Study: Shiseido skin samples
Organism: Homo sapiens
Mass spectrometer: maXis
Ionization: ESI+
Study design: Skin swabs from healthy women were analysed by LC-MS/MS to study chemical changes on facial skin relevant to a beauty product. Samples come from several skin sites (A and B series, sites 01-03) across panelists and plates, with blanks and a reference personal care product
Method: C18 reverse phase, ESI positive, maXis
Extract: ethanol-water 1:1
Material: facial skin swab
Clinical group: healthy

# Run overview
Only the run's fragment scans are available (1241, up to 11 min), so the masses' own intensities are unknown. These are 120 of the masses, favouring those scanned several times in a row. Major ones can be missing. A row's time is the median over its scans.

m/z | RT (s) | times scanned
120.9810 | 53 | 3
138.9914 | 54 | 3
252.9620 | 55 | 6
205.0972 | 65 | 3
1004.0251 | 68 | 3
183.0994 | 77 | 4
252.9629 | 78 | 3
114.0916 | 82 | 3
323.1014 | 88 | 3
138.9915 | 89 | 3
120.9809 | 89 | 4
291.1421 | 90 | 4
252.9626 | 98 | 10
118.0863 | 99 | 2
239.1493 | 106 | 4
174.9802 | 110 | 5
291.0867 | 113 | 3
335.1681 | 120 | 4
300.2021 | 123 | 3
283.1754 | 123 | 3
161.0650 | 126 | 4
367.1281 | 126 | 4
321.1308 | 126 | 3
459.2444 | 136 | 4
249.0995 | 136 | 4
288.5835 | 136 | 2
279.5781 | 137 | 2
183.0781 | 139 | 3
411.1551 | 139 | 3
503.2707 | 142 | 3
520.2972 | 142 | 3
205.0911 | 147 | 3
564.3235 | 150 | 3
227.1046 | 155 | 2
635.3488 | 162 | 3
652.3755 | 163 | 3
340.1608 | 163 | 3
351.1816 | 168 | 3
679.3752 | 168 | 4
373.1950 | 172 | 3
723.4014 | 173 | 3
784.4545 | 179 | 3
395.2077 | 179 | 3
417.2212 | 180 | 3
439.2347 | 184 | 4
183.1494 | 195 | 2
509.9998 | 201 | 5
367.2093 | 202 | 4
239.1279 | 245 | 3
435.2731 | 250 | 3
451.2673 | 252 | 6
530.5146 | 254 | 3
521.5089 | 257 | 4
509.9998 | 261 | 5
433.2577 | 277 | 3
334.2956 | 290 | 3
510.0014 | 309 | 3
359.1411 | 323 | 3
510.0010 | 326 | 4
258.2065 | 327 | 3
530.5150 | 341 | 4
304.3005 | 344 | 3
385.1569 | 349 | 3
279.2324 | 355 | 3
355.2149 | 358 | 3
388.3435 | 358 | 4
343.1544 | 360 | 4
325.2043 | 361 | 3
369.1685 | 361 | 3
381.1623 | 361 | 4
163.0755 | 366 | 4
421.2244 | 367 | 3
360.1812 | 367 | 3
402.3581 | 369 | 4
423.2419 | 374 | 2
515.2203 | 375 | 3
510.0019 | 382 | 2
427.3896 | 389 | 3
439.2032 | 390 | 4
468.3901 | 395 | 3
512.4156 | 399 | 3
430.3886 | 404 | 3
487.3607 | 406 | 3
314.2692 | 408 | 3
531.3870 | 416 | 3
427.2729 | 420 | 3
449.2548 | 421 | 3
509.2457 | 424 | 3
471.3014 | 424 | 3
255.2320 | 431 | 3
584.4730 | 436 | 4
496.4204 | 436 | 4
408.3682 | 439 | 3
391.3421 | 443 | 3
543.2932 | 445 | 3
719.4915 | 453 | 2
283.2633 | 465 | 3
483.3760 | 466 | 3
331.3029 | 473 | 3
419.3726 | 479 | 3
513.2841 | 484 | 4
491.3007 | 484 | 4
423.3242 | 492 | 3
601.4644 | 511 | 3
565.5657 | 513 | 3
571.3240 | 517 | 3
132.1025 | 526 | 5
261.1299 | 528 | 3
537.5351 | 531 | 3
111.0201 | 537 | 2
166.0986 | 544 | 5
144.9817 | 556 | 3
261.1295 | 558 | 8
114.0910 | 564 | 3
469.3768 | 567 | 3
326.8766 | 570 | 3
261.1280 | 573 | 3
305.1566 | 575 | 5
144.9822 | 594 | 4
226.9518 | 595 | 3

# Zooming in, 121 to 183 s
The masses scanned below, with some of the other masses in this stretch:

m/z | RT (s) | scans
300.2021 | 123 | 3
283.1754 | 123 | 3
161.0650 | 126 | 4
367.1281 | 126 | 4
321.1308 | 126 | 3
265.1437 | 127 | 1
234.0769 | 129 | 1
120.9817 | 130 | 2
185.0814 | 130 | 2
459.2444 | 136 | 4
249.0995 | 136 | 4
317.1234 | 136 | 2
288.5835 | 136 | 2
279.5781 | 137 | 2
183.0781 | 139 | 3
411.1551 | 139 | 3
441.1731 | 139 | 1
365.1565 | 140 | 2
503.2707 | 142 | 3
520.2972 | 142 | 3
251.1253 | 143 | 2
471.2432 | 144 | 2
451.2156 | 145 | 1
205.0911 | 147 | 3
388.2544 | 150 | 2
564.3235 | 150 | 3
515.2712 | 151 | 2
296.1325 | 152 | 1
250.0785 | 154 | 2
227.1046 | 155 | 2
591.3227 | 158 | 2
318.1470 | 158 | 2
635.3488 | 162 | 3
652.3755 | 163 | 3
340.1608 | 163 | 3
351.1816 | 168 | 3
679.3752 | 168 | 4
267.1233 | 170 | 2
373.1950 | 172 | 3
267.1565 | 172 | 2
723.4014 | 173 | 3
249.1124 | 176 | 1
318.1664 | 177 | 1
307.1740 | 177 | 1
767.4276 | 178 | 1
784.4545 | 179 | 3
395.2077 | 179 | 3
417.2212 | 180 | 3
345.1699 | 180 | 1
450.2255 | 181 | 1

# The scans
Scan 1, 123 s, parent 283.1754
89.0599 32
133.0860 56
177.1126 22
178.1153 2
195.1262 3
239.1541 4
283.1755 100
[M+H]+, C12H26O7, OCCOCCOCCOCCOCCOCCO, Hexaethylene glycol [level 2] Isomers are not excluded. (Organooxygen compounds).
Assigned peaks: m/z 89.0599 C4H9O2+ (piece *CCOCCO); m/z 133.0860 C6H13O3+ (piece *CCOCCOCCO); m/z 177.1126 C8H17O4+ (piece *CCOCCOCCOCCO); m/z 283.1755 precursor

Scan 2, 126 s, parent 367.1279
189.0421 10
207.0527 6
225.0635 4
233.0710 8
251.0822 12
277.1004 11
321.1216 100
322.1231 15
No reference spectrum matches. Candidate ion formulas, none certain: C20H19N2O5+ 0.71; C18H18F3N2O3+ 0.13. Top candidate: [M+H]+ of C20H18N2O5. Assuming C20H19N2O5+: peaks explained: 321.1216 C19H17N2O3+, 277.1004 C17H13N2O2+, 251.0822 C15H11N2O2+, 233.0710 C15H9N2O+. Mass differences fit CH2O2 to 321.1216.

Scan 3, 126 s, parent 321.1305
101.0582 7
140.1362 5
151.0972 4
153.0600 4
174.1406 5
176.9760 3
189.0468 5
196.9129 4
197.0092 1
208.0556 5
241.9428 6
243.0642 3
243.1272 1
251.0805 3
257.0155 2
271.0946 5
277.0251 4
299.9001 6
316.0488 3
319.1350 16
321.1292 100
Appears at about the same time as scan 1, and together they fit one molecule, C12H26O7, as [M+H]+ there and [M+K]+ here. So this ion is probably C12H26KO7+.

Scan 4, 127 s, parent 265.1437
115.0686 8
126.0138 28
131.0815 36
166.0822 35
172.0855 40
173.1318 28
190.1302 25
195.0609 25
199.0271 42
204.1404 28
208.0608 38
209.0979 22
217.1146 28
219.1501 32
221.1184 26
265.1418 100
Best ion formula, uncertain: C15H21O4+. A better scan would help confirm this. Much of the strong signal is not assigned to this ion.

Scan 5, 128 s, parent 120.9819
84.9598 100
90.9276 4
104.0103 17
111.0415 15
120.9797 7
Likely inorganic or metal-containing ion. A better scan would help confirm this. (p = 0.76)

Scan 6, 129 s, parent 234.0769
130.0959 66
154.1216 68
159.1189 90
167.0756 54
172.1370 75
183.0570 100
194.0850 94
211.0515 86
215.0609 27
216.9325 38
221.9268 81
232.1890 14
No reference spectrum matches. No confident formula. Mass differences fit SO3 to 154.1216.

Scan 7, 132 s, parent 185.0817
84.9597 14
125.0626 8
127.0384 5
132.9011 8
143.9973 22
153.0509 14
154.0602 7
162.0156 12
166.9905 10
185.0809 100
Likely formula C9H12O4 ([M+H]+, ion C9H13O4+).

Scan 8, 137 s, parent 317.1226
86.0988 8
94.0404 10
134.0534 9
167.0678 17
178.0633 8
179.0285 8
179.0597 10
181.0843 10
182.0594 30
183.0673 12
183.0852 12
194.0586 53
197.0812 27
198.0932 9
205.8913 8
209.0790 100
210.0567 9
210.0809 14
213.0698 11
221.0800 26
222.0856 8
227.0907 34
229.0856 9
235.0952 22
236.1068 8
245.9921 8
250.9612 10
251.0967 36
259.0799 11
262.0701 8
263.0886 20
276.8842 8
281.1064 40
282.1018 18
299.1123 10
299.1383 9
Likely formula C14H20O8 ([M+H]+, ion C14H21O8+). (p = 0.93).
Assigned peaks: m/z 181.0843 C10H13O3+; m/z 183.0673 C9H11O4+; m/z 183.0852 C6H15O6+; m/z 197.0812 C10H13O4+; m/z 209.0790 C11H13O4+; m/z 221.0800 C12H13O4+; m/z 227.0907 C11H15O5+; m/z 235.0952 C13H15O4+; m/z 259.0799 C11H15O7+; m/z 263.0886 C14H15O5+; m/z 299.1123 C14H19O7+

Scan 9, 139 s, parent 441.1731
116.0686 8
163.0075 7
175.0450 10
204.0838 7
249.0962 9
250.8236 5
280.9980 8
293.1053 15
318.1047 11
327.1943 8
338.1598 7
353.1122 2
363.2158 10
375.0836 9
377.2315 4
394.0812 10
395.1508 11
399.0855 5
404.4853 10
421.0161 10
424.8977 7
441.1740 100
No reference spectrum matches. No confident formula.

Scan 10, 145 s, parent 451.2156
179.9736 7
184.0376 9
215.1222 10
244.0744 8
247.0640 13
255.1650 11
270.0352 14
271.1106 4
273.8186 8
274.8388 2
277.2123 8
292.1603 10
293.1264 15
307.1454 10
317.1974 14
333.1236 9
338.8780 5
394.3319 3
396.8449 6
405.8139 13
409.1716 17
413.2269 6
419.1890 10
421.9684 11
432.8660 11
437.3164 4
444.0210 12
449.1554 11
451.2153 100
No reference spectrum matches. No confident formula. Mass differences fit CH4O to 419.1890, C3H6 to 409.1716.

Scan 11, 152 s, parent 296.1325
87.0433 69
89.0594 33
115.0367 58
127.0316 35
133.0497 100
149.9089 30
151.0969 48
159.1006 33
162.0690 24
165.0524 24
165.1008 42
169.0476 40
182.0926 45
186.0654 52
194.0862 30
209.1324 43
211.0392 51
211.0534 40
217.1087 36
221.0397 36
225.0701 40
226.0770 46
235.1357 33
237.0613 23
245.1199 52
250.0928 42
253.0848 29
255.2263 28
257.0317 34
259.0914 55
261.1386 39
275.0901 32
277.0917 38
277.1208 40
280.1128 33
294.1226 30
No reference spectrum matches. No confident formula. Mass differences fit C2H6O to 250.0928, C3H9N to 237.0613. Fragments with one fitting formula: 89.0594 C4H9O2+, 87.0433 C4H7O2+.

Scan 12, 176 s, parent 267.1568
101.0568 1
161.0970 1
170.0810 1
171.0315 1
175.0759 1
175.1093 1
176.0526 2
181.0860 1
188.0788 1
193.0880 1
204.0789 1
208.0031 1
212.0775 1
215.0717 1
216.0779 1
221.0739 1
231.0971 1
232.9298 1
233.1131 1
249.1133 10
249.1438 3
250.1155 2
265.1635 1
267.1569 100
Ion formula C13H24NaO4+; adduct and structure open. A better scan would help confirm this.

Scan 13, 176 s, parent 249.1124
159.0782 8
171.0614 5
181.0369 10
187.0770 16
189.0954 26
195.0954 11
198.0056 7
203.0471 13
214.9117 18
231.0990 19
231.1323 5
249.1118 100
Best ion formula, uncertain: C14H17O4+. A better scan would help confirm this.

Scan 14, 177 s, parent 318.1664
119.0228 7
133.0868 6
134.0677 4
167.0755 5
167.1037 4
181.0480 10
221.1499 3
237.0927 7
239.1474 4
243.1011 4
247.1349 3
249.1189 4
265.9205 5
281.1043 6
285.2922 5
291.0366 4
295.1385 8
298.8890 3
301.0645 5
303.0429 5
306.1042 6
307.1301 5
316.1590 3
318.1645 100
Best ion formula, uncertain: C16H25NNaO4+. This ion alone may not settle the call.

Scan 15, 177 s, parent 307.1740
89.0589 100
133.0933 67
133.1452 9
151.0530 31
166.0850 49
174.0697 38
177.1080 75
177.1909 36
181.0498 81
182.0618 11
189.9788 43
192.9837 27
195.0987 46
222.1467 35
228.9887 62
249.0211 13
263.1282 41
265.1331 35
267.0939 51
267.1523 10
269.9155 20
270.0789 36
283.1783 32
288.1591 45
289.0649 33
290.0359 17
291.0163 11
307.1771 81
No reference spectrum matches. No confident formula. Fragments with one fitting formula: 133.1452 C5H17N4+, 89.0589 C4H9O2+.

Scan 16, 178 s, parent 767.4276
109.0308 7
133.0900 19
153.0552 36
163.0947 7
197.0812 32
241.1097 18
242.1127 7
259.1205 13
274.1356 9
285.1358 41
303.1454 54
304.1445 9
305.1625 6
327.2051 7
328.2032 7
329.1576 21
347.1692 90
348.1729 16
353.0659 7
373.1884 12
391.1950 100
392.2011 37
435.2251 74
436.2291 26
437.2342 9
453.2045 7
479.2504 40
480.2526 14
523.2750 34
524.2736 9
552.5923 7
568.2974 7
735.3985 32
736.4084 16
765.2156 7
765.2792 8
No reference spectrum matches. No confident formula. Mass differences fit CH4O to 735.3985.

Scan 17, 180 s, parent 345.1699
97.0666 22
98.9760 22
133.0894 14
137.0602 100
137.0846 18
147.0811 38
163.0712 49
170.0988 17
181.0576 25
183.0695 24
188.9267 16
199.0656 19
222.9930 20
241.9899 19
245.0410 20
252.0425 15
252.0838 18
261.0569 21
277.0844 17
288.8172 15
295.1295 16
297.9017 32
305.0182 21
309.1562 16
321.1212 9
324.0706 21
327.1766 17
Best ion formula, uncertain: C20H25O5+. Much of the strong signal is not assigned to this ion.

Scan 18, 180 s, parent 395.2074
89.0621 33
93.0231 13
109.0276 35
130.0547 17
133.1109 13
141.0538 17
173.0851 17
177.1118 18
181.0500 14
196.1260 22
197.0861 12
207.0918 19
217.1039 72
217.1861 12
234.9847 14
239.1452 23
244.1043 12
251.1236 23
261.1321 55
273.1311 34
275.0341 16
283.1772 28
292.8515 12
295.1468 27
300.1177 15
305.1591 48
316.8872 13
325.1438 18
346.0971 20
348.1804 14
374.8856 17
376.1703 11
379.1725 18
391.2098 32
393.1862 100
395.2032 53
Best ion formula, uncertain: C19H32NaO7+. This ion alone may not settle the call. (p = 0.64).
Assigned peaks: m/z 177.1118 C8H17O4+; m/z 181.0500 C9H9O4+; m/z 239.1452 C17H19O+; m/z 251.1236 C12H20NaO4+; m/z 283.1772 C12H27O7+; m/z 379.1725 C18H28NaO7+; m/z 395.2032 precursor

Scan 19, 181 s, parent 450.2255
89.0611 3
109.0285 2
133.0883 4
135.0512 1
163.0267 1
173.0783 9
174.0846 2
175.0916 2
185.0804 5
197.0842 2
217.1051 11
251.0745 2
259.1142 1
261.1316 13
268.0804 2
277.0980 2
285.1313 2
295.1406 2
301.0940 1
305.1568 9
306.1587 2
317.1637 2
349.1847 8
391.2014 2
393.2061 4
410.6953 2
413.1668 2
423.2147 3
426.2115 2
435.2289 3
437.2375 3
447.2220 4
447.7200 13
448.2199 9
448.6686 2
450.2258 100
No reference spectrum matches. No confident formula. Mass differences fit HCN to 423.2147. Fragments with one fitting formula: 89.0611 C4H9O2+.

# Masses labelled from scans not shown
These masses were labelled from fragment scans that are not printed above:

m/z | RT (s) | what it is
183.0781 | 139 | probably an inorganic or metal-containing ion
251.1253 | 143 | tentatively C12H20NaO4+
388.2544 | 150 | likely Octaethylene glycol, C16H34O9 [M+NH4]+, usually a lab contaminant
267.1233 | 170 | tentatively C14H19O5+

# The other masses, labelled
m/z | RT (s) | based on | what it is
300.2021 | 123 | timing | probably [M+NH4]+ of the molecule that gives 283.1754 (putatively Hexaethylene glycol), usually a lab contaminant
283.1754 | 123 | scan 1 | putatively Hexaethylene glycol, C12H26O7 [M+H]+, usually a lab contaminant
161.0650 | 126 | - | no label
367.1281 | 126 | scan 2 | no label
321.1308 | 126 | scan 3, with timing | probably [M+K]+ of the molecule that gives 283.1754 (putatively Hexaethylene glycol), usually a lab contaminant
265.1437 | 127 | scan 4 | tentatively C15H21O4+ (the spectrum may be mixed)
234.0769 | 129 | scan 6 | no label
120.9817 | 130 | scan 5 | probably an inorganic or metal-containing ion
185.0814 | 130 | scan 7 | probably C9H12O4 [M+H]+
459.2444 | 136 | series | likely a PEG-type polymer or detergent, one of a series 44.026 Da apart in neutral mass
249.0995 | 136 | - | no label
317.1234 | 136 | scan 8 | probably C14H20O8 [M+H]+
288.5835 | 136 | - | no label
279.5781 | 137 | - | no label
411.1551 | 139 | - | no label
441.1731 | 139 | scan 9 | no label
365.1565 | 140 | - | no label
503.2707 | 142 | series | likely a PEG-type polymer or detergent, one of a series 44.026 Da apart in neutral mass
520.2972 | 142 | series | likely a PEG-type polymer or detergent, one of a series 44.026 Da apart in neutral mass
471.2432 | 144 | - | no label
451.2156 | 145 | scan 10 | no label
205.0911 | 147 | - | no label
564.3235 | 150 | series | likely a PEG-type polymer or detergent, one of a series 44.026 Da apart in neutral mass
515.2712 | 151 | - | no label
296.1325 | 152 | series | likely a PEG-type polymer or detergent, one of a series 44.026 Da apart in neutral mass
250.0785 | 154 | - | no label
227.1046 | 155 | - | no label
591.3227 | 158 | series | likely a PEG-type polymer or detergent, one of a series 44.026 Da apart in neutral mass
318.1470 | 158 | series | likely a PEG-type polymer or detergent, one of a series 44.026 Da apart in neutral mass
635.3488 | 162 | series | likely a PEG-type polymer or detergent, one of a series 44.026 Da apart in neutral mass
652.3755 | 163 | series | likely a PEG-type polymer or detergent, one of a series 44.026 Da apart in neutral mass
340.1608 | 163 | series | likely a PEG-type polymer or detergent, one of a series 44.026 Da apart in neutral mass
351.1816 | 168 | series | likely a PEG-type polymer or detergent, one of a series 44.026 Da apart in neutral mass
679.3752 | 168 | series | likely a PEG-type polymer or detergent, one of a series 44.026 Da apart in neutral mass
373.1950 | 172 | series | likely a PEG-type polymer or detergent, one of a series 44.026 Da apart in neutral mass
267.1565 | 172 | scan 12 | probably C13H24NaO4+
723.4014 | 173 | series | likely a PEG-type polymer or detergent, one of a series 44.026 Da apart in neutral mass
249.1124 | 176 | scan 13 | tentatively C14H17O4+
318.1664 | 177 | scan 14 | tentatively C16H25NNaO4+
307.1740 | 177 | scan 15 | no label
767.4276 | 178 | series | likely a PEG-type polymer or detergent, one of a series 44.026 Da apart in neutral mass
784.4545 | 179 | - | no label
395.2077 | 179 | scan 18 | tentatively C19H32NaO7+, in a PEG-type series, so probably a contaminant
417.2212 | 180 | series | likely a PEG-type polymer or detergent, one of a series 44.026 Da apart in neutral mass
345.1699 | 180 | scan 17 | tentatively C20H25O5+ (the spectrum may be mixed)
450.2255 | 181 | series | likely a PEG-type polymer or detergent, one of a series 44.026 Da apart in neutral mass

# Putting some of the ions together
- At 123 s, 3 masses probably come from one molecule, putatively Hexaethylene glycol (C12H26O7), usually a lab contaminant: 283.1754 [M+H]+, 300.2021 [M+NH4]+ and 321.1308 [M+K]+.